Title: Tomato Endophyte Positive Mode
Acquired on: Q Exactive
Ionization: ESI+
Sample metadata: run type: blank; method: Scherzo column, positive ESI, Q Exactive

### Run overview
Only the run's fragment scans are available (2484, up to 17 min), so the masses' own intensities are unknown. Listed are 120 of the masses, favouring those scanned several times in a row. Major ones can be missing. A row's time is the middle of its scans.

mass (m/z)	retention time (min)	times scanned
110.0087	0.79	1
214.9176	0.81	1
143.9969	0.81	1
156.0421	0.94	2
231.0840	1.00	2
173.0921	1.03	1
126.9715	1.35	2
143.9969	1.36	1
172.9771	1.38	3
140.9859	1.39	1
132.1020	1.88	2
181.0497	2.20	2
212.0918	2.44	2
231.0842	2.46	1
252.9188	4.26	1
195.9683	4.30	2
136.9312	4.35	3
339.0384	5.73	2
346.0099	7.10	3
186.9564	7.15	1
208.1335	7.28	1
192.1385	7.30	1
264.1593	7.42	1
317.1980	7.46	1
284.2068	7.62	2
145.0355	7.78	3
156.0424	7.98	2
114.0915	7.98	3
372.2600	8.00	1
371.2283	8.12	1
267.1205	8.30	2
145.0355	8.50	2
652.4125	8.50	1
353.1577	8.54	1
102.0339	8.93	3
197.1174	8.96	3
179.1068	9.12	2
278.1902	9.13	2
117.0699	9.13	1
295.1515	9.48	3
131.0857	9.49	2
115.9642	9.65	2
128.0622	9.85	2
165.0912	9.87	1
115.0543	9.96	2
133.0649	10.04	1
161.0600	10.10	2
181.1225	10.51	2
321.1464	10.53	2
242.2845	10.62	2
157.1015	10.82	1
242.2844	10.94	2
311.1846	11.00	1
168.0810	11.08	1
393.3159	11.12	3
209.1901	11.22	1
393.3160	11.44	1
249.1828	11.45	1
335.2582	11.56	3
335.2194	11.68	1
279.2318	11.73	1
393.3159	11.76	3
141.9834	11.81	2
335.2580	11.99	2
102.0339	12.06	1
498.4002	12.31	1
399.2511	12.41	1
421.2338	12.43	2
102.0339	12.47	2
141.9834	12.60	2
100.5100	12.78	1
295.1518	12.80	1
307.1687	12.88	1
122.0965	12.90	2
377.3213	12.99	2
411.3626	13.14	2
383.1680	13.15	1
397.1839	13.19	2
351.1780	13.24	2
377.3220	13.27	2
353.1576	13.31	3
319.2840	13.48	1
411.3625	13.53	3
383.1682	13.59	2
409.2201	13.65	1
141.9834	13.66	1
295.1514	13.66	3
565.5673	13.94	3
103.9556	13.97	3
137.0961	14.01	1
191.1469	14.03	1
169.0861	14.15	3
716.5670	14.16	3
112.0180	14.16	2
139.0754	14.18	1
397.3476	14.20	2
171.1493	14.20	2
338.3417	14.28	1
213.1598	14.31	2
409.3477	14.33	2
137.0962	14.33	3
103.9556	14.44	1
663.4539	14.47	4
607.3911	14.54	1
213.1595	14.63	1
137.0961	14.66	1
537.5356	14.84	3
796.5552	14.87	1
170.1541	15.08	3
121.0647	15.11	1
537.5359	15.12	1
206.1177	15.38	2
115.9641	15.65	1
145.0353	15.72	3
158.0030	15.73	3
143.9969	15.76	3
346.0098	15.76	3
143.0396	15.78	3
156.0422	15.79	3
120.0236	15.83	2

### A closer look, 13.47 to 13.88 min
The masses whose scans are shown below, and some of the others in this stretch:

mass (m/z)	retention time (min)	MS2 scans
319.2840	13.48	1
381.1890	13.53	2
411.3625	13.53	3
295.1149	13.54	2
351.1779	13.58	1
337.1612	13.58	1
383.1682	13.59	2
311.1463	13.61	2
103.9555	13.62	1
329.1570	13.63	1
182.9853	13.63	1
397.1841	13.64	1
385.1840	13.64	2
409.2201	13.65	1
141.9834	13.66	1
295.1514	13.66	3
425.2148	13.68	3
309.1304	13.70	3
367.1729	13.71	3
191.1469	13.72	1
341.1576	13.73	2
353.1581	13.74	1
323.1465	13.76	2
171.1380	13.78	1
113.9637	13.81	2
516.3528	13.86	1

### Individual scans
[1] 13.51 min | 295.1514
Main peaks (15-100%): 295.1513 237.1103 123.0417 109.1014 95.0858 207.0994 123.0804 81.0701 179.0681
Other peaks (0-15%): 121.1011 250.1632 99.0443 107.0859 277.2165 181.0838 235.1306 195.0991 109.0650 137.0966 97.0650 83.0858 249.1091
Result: Likely formula C14H24O5 ([M+Na]+, ion C14H24NaO5+). Estimated probability 0.72.
Peaks: 81.0701 = C6H9+; 83.0858 = C6H11+; 95.0858 = C7H11+; 97.0650 = C6H9O+ (loss of C8H15NaO4); 99.0443 = C5H7O2+ (loss of C9H17NaO3); 107.0859 = C8H11+ (loss of C6H13NaO5); 109.0650 = C7H9O+ (loss of C7H15NaO4); 109.1014 = C8H13+ (loss of C6H11NaO5); 121.1011 = C9H13+ (loss of C5H11NaO5); 123.0417 = C5H8NaO2+ (loss of C9H16O3); 123.0804 = C8H11O+ (loss of C6H13NaO4); 137.0966 = C9H13O+ (loss of C5H11NaO4); 179.0681 = C8H12NaO3+ (loss of C6H12O2); 181.0838 = C8H14NaO3+ (loss of C6H10O2); 195.0991 = C9H16NaO3+ (loss of C5H8O2); 207.0994 = C10H16NaO3+ (loss of C4H8O2); 235.1306 = C12H20NaO3+ (loss of C2H4O2); 237.1103 = C11H18NaO4+ (loss of C3H6O); 249.1091 = C12H18NaO4+ (loss of C2H6O); 295.1513 = C14H24NaO5+ (precursor)

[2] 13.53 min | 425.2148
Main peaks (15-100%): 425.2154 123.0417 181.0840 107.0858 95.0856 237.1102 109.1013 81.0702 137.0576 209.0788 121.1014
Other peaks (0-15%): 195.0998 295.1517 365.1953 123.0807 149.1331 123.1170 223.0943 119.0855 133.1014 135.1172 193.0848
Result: Likely formula C20H34O8 ([M+Na]+, ion C20H34NaO8+). Estimated probability 0.84.
Peaks: 81.0702 = C6H9+; 95.0856 = C7H11+; 107.0858 = C8H11+; 109.1013 = C8H13+; 119.0855 = C9H11+; 121.1014 = C9H13+; 123.0417 = C5H8NaO2+; 123.0807 = C8H11O+; 123.1170 = C9H15+; 133.1014 = C10H13+; 135.1172 = C10H15+; 137.0576 = C6H10NaO2+; 149.1331 = C11H17+; 181.0840 = C8H14NaO3+; 193.0848 = C9H14NaO3+; 195.0998 = C9H16NaO3+; 209.0788 = C9H14NaO4+; 223.0943 = C10H16NaO4+; 237.1102 = C11H18NaO4+ (loss of C9H16O4); 295.1517 = C14H24NaO5+ (loss of C6H10O3); 425.2154 = C20H34NaO8+ (precursor)

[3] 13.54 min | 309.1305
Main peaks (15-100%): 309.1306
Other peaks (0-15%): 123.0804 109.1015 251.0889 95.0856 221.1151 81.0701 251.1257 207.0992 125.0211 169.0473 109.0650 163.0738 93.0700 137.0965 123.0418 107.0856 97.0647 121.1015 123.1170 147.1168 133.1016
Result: Ion formula probably C11H21N2O8+. The call may need more than this one scan. Estimated probability 0.75.
Peaks: 81.0701 = C6H9+; 93.0700 = C7H9+; 95.0856 = C7H11+; 97.0647 = C6H9O+; 107.0856 = C8H11+; 109.0650 = C7H9O+; 109.1015 = C8H13+; 121.1015 = C9H13+ (loss of C2H8N2O8); 123.0804 = C8H11O+ (loss of C3H10N2O7); 123.1170 = C9H15+ (loss of C2H6N2O8); 133.1016 = C10H13+; 137.0965 = C9H13O+ (loss of C2H8N2O7); 251.0889 = C8H15N2O7+ (loss of C3H6O); 309.1306 = C11H21N2O8+ (precursor)
Ranked candidates for C11H20N2O8 [M+H]+: NC(=O)CCC(NCC(=O)C(O)C(O)C(O)CO)C(=O)O: 0.34; none of these: 0.66

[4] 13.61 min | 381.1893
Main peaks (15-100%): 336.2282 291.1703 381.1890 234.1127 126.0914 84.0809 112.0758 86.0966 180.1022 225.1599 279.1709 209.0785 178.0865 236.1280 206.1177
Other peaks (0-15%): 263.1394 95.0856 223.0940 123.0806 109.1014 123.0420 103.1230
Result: Small ions: 123.0806 C8H11O+, 109.1014 C8H13+, 103.1230 C5H15N2+, 95.0856 C7H11+, 86.0966 C5H12N+, 84.0809 C5H10N+. Commonly read as 86.0966 (leucine or isoleucine immonium), 84.0809 (lysine or pipecolate immonium), though other structures fit.

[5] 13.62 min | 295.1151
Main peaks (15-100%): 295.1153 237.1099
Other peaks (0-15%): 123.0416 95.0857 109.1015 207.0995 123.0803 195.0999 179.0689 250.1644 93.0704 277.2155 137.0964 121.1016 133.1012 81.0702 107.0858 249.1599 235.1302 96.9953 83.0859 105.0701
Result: Ion formula probably C13H20NaO6+. This scan alone may not settle the call. Estimated probability 0.79.
Peaks: 81.0702 = C6H9+; 83.0859 = C6H11+; 93.0704 = C7H9+; 95.0857 = C7H11+; 105.0701 = C8H9+ (loss of C5H11NaO6); 107.0858 = C8H11+ (loss of C5H9NaO6); 109.1015 = C8H13+ (loss of C5H7NaO6); 121.1016 = C9H13+ (loss of C4H7NaO6); 123.0416 = C5H8NaO2+ (loss of C8H12O4); 123.0803 = C8H11O+ (loss of C5H9NaO5); 133.1012 = C10H13+ (loss of C3H7NaO6); 137.0964 = C9H13O+ (loss of C4H7NaO5); 179.0689 = C8H12NaO3+ (loss of C5H8O3); 195.0999 = C9H16NaO3+ (loss of C4H4O3); 207.0995 = C10H16NaO3+ (loss of C3H4O3); 237.1099 = C11H18NaO4+ (loss of C2H2O2); 295.1153 = C13H20NaO6+ (precursor)

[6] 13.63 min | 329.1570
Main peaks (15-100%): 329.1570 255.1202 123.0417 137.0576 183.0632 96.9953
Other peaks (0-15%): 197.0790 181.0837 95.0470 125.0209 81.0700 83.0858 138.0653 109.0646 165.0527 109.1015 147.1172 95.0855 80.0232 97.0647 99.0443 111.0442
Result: Likely formula C14H26O7 ([M+Na]+, ion C14H26NaO7+). Estimated probability 0.81.
Peaks: 81.0700 = C6H9+; 83.0858 = C6H11+; 95.0470 = C4H8NaO+; 95.0855 = C7H11+; 97.0647 = C6H9O+; 99.0443 = C5H7O2+; 109.0646 = C7H9O+; 109.1015 = C8H13+; 111.0442 = C6H7O2+; 123.0417 = C5H8NaO2+; 125.0209 = C4H6NaO3+; 137.0576 = C6H10NaO2+ (loss of C8H16O5); 147.1172 = C11H15+; 165.0527 = C7H10NaO3+ (loss of C7H16O4); 181.0837 = C8H14NaO3+ (loss of C6H12O4); 183.0632 = C7H12NaO4+ (loss of C7H14O3); 197.0790 = C8H14NaO4+ (loss of C6H12O3); 255.1202 = C11H20NaO5+ (loss of C3H6O2); 329.1570 = C14H26NaO7+ (precursor)

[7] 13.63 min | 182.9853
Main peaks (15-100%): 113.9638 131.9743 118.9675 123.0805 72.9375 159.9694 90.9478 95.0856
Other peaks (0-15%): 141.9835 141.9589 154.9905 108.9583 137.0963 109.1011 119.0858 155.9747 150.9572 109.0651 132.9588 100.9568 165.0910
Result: Reads as inorganic or metal-containing ion. Estimated probability 0.80.

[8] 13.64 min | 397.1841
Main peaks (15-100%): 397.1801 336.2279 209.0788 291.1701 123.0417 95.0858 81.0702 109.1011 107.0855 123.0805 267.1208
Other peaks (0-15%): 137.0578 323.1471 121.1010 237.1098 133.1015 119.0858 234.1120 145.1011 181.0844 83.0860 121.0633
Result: Small ions: 145.1011 C11H13+, 133.1015 C10H13+, 121.1010 C9H13+, 119.0858 C9H11+, 109.1011 C8H13+, 107.0855 C8H11+, 95.0858 C7H11+, 83.0860 C6H11+, 81.0702 C6H9+.

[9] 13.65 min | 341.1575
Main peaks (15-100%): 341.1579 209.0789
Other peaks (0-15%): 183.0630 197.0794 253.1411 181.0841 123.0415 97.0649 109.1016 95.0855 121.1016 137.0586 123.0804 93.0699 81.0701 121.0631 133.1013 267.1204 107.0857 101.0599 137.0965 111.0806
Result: Ion formula probably C15H26NaO7+. Estimated probability 0.60.
Peaks: 81.0701 = C6H9+; 93.0699 = C7H9+; 95.0855 = C7H11+; 97.0649 = C6H9O+; 101.0599 = C5H9O2+; 107.0857 = C8H11+; 109.1016 = C8H13+; 111.0806 = C7H11O+; 121.0631 = C6H10NaO+; 121.1016 = C9H13+; 123.0415 = C5H8NaO2+; 123.0804 = C8H11O+; 133.1013 = C10H13+; 137.0965 = C9H13O+; 181.0841 = C8H14NaO3+ (loss of C7H12O4); 183.0630 = C7H12NaO4+ (loss of C8H14O3); 197.0794 = C8H14NaO4+ (loss of C7H12O3); 209.0789 = C9H14NaO4+ (loss of C6H12O3); 253.1411 = C12H22NaO4+ (loss of C3H4O3); 267.1204 = C12H20NaO5+ (loss of C3H6O2); 341.1579 = C15H26NaO7+ (precursor)

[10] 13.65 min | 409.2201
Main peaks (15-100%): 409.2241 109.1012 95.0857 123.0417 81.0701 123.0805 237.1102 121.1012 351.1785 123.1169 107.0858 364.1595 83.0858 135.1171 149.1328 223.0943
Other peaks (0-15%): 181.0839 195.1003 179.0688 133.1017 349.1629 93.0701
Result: Small ions: 149.1328 C11H17+, 135.1171 C10H15+, 133.1017 C10H13+, 123.1169 C9H15+, 121.1012 C9H13+, 109.1012 C8H13+, 107.0858 C8H11+, 95.0857 C7H11+, 93.0701 C7H9+, 83.0858 C6H11+, 81.0701 C6H9+. Tentative formulas, best first: C20H34NaO7+, score 0.22.

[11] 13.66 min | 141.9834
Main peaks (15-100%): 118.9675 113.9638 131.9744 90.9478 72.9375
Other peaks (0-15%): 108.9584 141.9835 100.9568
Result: Reads as inorganic or metal-containing ion. Estimated probability 0.80.

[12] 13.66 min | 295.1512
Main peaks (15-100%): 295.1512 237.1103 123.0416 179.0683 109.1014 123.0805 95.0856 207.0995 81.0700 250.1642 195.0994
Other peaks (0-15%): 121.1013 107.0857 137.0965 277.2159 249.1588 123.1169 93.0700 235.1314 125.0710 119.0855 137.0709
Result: Likely formula C14H24O5 ([M+Na]+, ion C14H24NaO5+). Estimated probability 0.72.
Peaks: 81.0700 = C6H9+; 93.0700 = C7H9+; 95.0856 = C7H11+; 107.0857 = C8H11+ (loss of C6H13NaO5); 109.1014 = C8H13+ (loss of C6H11NaO5); 119.0855 = C9H11+; 121.1013 = C9H13+ (loss of C5H11NaO5); 123.0416 = C5H8NaO2+ (loss of C9H16O3); 123.0805 = C8H11O+ (loss of C6H13NaO4); 123.1169 = C9H15+ (loss of C5H9NaO5); 137.0965 = C9H13O+ (loss of C5H11NaO4); 179.0683 = C8H12NaO3+ (loss of C6H12O2); 195.0994 = C9H16NaO3+ (loss of C5H8O2); 207.0995 = C10H16NaO3+ (loss of C4H8O2); 235.1314 = C12H20NaO3+ (loss of C2H4O2); 237.1103 = C11H18NaO4+ (loss of C3H6O); 295.1512 = C14H24NaO5+ (precursor)

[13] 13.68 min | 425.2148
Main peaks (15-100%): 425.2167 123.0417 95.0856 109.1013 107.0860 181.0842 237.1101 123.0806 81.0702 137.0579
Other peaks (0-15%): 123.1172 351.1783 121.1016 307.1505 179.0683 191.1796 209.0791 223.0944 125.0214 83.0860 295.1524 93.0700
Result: Likely formula C20H34O8 ([M+Na]+, ion C20H34NaO8+). Estimated probability 0.84.
Peaks: 81.0702 = C6H9+; 83.0860 = C6H11+; 93.0700 = C7H9+; 95.0856 = C7H11+; 107.0860 = C8H11+; 109.1013 = C8H13+; 121.1016 = C9H13+; 123.0417 = C5H8NaO2+; 123.0806 = C8H11O+; 123.1172 = C9H15+; 125.0214 = C4H6NaO3+; 137.0579 = C6H10NaO2+; 179.0683 = C8H12NaO3+; 181.0842 = C8H14NaO3+; 191.1796 = C14H23+; 209.0791 = C9H14NaO4+; 223.0944 = C10H16NaO4+; 237.1101 = C11H18NaO4+ (loss of C9H16O4); 295.1524 = C14H24NaO5+ (loss of C6H10O3); 307.1505 = C15H24NaO5+ (loss of C5H10O3); 351.1783 = C17H28NaO6+ (loss of C3H6O2); 425.2167 = C20H34NaO8+ (precursor)

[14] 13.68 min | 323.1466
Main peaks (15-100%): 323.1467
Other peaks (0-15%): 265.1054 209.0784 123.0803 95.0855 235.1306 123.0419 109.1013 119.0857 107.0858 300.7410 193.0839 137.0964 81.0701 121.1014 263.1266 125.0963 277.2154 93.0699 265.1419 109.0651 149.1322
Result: Likely formula C15H24O6 ([M+Na]+, ion C15H24NaO6+). Estimated probability 0.79.
Peaks: 81.0701 = C6H9+; 93.0699 = C7H9+; 95.0855 = C7H11+; 107.0858 = C8H11+; 109.0651 = C7H9O+; 109.1013 = C8H13+; 119.0857 = C9H11+; 121.1014 = C9H13+; 123.0419 = C5H8NaO2+; 123.0803 = C8H11O+; 125.0963 = C8H13O+ (loss of C7H11NaO5); 137.0964 = C9H13O+ (loss of C6H11NaO5); 149.1322 = C11H17+ (loss of C4H7NaO6); 193.0839 = C9H14NaO3+ (loss of C6H10O3); 209.0784 = C9H14NaO4+ (loss of C6H10O2); 235.1306 = C12H20NaO3+ (loss of C3H4O3); 263.1266 = C13H20NaO4+ (loss of C2H4O2); 265.1054 = C12H18NaO5+ (loss of C3H6O); 265.1419 = C13H22NaO4+ (loss of C2H2O2); 323.1467 = C15H24NaO6+ (precursor)

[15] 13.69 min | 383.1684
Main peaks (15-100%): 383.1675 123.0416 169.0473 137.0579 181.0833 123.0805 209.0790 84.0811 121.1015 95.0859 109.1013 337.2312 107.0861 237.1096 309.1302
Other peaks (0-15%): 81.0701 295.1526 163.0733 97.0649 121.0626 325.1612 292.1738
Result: Mass differences fit C6H10O4 to 237.1096. Small ions: 121.1015 C9H13+, 109.1013 C8H13+, 107.0861 C8H11+, 95.0859 C7H11+, 84.0811 C5H10N+, 81.0701 C6H9+. Commonly read as 84.0811 (lysine or pipecolate immonium), though other structures fit.

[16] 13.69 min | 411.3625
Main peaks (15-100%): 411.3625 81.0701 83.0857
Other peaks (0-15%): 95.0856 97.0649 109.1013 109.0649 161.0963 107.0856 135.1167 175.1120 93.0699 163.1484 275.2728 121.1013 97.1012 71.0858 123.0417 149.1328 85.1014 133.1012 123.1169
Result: Likely formula C29H46O ([M+H]+, ion C29H47O+). Estimated probability 0.80. Likely class: Steroids and steroid derivatives.
Peaks: 71.0858 = C5H11+; 81.0701 = C6H9+; 83.0857 = C6H11+; 85.1014 = C6H13+; 93.0699 = C7H9+; 95.0856 = C7H11+; 97.0649 = C6H9O+; 97.1012 = C7H13+; 107.0856 = C8H11+; 109.0649 = C7H9O+; 109.1013 = C8H13+; 121.1013 = C9H13+; 123.1169 = C9H15+; 133.1012 = C10H13+; 135.1167 = C10H15+; 149.1328 = C11H17+; 161.0963 = C11H13O+; 163.1484 = C12H19+; 175.1120 = C12H15O+; 275.2728 = C20H35+ (loss of C9H12O); 411.3625 = C29H47O+ (precursor)
Ranked candidates for C29H46O [M+H]+: Stigmasta-4,6-dien-3-one, CCC(CCC(C)C1CCC2C3C=CC4=CC(=O)CCC4(C)C3CCC12C)C(C)C: 0.40; Stigmasta-3,5-dien-7-one, CCC(CCC(C)C1CCC2C3C(=O)C=C4C=CCCC4(C)C3CCC12C)C(C)C: 0.06; CCC(CCC(C)C1CCC2C3CC(=O)C4=CC=CCC4(C)C3CCC12C)C(C)C: 0.04; none of these: 0.50

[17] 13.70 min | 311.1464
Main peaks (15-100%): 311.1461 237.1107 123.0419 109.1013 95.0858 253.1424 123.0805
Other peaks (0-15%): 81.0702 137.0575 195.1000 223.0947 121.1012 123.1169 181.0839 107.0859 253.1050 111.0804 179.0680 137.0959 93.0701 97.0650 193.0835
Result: Likely formula C14H24O6 ([M+Na]+, ion C14H24NaO6+). This scan alone may not settle the call. Estimated probability 0.72.
Peaks: 81.0702 = C6H9+; 93.0701 = C7H9+; 95.0858 = C7H11+; 97.0650 = C6H9O+; 107.0859 = C8H11+; 109.1013 = C8H13+; 111.0804 = C7H11O+; 121.1012 = C9H13+ (loss of C5H11NaO6); 123.0419 = C5H8NaO2+ (loss of C9H16O4); 123.0805 = C8H11O+ (loss of C6H13NaO5); 123.1169 = C9H15+ (loss of C5H9NaO6); 137.0575 = C6H10NaO2+ (loss of C8H14O4); 137.0959 = C9H13O+ (loss of C5H11NaO5); 179.0680 = C8H12NaO3+ (loss of C6H12O3); 181.0839 = C8H14NaO3+ (loss of C6H10O3); 193.0835 = C9H14NaO3+ (loss of C5H10O3); 195.1000 = C9H16NaO3+ (loss of C5H8O3); 223.0947 = C10H16NaO4+ (loss of C4H8O2); 237.1107 = C11H18NaO4+ (loss of C3H6O2); 253.1050 = C11H18NaO5+ (loss of C3H6O); 253.1424 = C12H22NaO4+ (loss of C2H2O2); 311.1461 = C14H24NaO6+ (precursor)

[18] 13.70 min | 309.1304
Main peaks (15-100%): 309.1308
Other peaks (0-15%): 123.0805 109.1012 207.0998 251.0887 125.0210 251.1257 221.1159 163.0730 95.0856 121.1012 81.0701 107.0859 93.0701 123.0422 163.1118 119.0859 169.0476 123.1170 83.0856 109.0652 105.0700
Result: Mass differences fit C6H10O4 to 163.0730. Small ions: 123.1170 C9H15+, 121.1012 C9H13+, 119.0859 C9H11+, 109.1012 C8H13+, 109.0652 C7H9O+, 107.0859 C8H11+, 105.0700 C8H9+, 95.0856 C7H11+, 93.0701 C7H9+, 83.0856 C6H11+, 81.0701 C6H9+. Tentative formulas, best first: C14H22NaO6+, score 0.08.

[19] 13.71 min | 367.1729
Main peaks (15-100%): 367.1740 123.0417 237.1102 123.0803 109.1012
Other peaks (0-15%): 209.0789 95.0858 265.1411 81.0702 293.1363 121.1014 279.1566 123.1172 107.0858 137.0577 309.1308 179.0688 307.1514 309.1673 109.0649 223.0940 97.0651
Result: Likely formula C17H28O7 ([M+Na]+, ion C17H28NaO7+). Estimated probability 0.75.
Peaks: 81.0702 = C6H9+; 95.0858 = C7H11+; 97.0651 = C6H9O+; 107.0858 = C8H11+; 109.0649 = C7H9O+; 109.1012 = C8H13+; 121.1014 = C9H13+; 123.0417 = C5H8NaO2+; 123.0803 = C8H11O+; 123.1172 = C9H15+; 137.0577 = C6H10NaO2+; 179.0688 = C8H12NaO3+ (loss of C9H16O4); 209.0789 = C9H14NaO4+ (loss of C8H14O3); 223.0940 = C10H16NaO4+ (loss of C7H12O3); 237.1102 = C11H18NaO4+ (loss of C6H10O3); 265.1411 = C13H22NaO4+ (loss of C4H6O3); 279.1566 = C14H24NaO4+ (loss of C3H4O3); 293.1363 = C14H22NaO5+ (loss of C3H6O2); 307.1514 = C15H24NaO5+ (loss of C2H4O2); 309.1308 = C14H22NaO6+ (loss of C3H6O); 309.1673 = C15H26NaO5+ (loss of C2H2O2); 367.1740 = C17H28NaO7+ (precursor)

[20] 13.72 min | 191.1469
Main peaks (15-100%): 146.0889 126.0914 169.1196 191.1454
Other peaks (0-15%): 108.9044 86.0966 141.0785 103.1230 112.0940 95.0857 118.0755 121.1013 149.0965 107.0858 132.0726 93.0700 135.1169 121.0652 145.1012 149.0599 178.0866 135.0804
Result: Mass differences fit C2H7N to 146.0889.

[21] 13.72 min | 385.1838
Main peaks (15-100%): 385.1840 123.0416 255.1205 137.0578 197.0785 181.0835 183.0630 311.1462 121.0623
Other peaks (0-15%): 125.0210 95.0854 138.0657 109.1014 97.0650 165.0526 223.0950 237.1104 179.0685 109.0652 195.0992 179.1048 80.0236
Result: Ion formula probably C17H30NaO8+. Estimated probability 0.60.
Peaks: 95.0854 = C7H11+; 97.0650 = C6H9O+; 109.0652 = C7H9O+; 109.1014 = C8H13+; 121.0623 = C6H10NaO+; 123.0416 = C5H8NaO2+; 125.0210 = C4H6NaO3+; 137.0578 = C6H10NaO2+; 165.0526 = C7H10NaO3+; 179.0685 = C8H12NaO3+; 179.1048 = C9H16NaO2+; 181.0835 = C8H14NaO3+; 183.0630 = C7H12NaO4+; 195.0992 = C9H16NaO3+ (loss of C8H14O5); 197.0785 = C8H14NaO4+ (loss of C9H16O4); 223.0950 = C10H16NaO4+ (loss of C7H14O4); 237.1104 = C11H18NaO4+ (loss of C6H12O4); 255.1205 = C11H20NaO5+ (loss of C6H10O3); 311.1462 = C14H24NaO6+ (loss of C3H6O2); 385.1840 = C17H30NaO8+ (precursor)

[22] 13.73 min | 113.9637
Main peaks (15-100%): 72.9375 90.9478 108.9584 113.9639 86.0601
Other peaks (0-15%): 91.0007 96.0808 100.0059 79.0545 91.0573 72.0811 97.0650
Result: Likely iron adduct ion: FeC2H4NO+. Estimated probability 0.97.

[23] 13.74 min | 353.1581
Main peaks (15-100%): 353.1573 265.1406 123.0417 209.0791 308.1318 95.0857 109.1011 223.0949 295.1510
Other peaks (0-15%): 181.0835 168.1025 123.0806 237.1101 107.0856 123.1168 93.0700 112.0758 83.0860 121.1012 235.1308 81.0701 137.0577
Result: Small ions: 123.1168 C9H15+, 123.0806 C8H11O+, 121.1012 C9H13+, 112.0758 C6H10NO+, 109.1011 C8H13+, 107.0856 C8H11+, 95.0857 C7H11+, 93.0700 C7H9+, 83.0860 C6H11+, 81.0701 C6H9+.

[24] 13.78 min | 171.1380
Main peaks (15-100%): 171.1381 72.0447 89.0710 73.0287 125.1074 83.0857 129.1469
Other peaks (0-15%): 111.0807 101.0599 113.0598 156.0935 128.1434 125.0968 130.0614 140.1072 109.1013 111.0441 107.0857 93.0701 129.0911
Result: The ion is C10H19O2+.

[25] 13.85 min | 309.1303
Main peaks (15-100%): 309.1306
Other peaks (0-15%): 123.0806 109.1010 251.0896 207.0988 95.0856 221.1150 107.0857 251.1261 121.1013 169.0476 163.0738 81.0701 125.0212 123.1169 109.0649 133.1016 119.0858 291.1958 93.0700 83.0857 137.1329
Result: Ion formula probably C14H22NaO6+. This scan alone may not settle the call. Estimated probability 0.59.
Peaks: 81.0701 = C6H9+; 83.0857 = C6H11+; 93.0700 = C7H9+; 95.0856 = C7H11+; 107.0857 = C8H11+; 109.0649 = C7H9O+; 109.1010 = C8H13+; 119.0858 = C9H11+ (loss of C5H11NaO6); 121.1013 = C9H13+ (loss of C5H9NaO6); 123.0806 = C8H11O+ (loss of C6H11NaO5); 123.1169 = C9H15+ (loss of C5H7NaO6); 125.0212 = C4H6NaO3+ (loss of C10H16O3); 133.1016 = C10H13+ (loss of C4H9NaO6); 137.1329 = C10H17+ (loss of C4H5NaO6); 163.0738 = C8H12NaO2+ (loss of C6H10O4); 169.0476 = C6H10NaO4+ (loss of C8H12O2); 207.0988 = C10H16NaO3+ (loss of C4H6O3); 221.1150 = C11H18NaO3+ (loss of C3H4O3); 251.0896 = C11H16NaO5+ (loss of C3H6O); 251.1261 = C12H20NaO4+ (loss of C2H2O2); 309.1306 = C14H22NaO6+ (precursor)

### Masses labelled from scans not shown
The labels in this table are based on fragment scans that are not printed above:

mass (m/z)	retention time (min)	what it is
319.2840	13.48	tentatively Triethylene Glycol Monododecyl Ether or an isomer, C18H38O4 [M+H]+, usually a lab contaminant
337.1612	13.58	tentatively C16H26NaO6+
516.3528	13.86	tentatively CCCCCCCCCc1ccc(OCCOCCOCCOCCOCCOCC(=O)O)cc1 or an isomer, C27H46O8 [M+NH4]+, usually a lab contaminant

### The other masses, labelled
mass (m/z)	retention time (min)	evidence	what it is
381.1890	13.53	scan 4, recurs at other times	unlabelled (perhaps background, or a peak's tail)
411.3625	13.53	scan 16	probably C29H46O [M+H]+
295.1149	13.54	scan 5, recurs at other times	tentatively C13H20NaO6+ (perhaps background, or a peak's tail)
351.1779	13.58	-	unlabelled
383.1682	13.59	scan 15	unlabelled
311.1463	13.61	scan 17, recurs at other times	probably C14H24O6 [M+Na]+ (perhaps background, or a peak's tail)
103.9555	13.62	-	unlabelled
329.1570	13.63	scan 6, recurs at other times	probably C14H26O7 [M+Na]+ (perhaps background, or a peak's tail)
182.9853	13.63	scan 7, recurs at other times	probably an inorganic or metal-containing ion (perhaps background, or a peak's tail)
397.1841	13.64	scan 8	unlabelled
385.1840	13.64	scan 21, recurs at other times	tentatively C17H30NaO8+ (perhaps background, or a peak's tail)
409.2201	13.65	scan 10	unlabelled
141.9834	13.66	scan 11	probably an inorganic or metal-containing ion
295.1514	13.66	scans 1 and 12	probably C14H24O5 [M+Na]+
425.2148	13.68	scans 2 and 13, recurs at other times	probably C20H34O8 [M+Na]+ (perhaps background, or a peak's tail)
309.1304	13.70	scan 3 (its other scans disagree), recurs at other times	tentatively C11H21N2O8+ (perhaps background, or a peak's tail)
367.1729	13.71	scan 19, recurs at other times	probably C17H28O7 [M+Na]+ (perhaps background, or a peak's tail)
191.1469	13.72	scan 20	unlabelled
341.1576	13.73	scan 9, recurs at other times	tentatively C15H26NaO7+ (perhaps background, or a peak's tail)
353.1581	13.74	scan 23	unlabelled
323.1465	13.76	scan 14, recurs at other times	probably C15H24O6 [M+Na]+ (perhaps background, or a peak's tail)
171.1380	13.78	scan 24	probably C10H19O2+
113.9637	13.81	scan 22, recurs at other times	probably an iron adduct ion (perhaps background, or a peak's tail)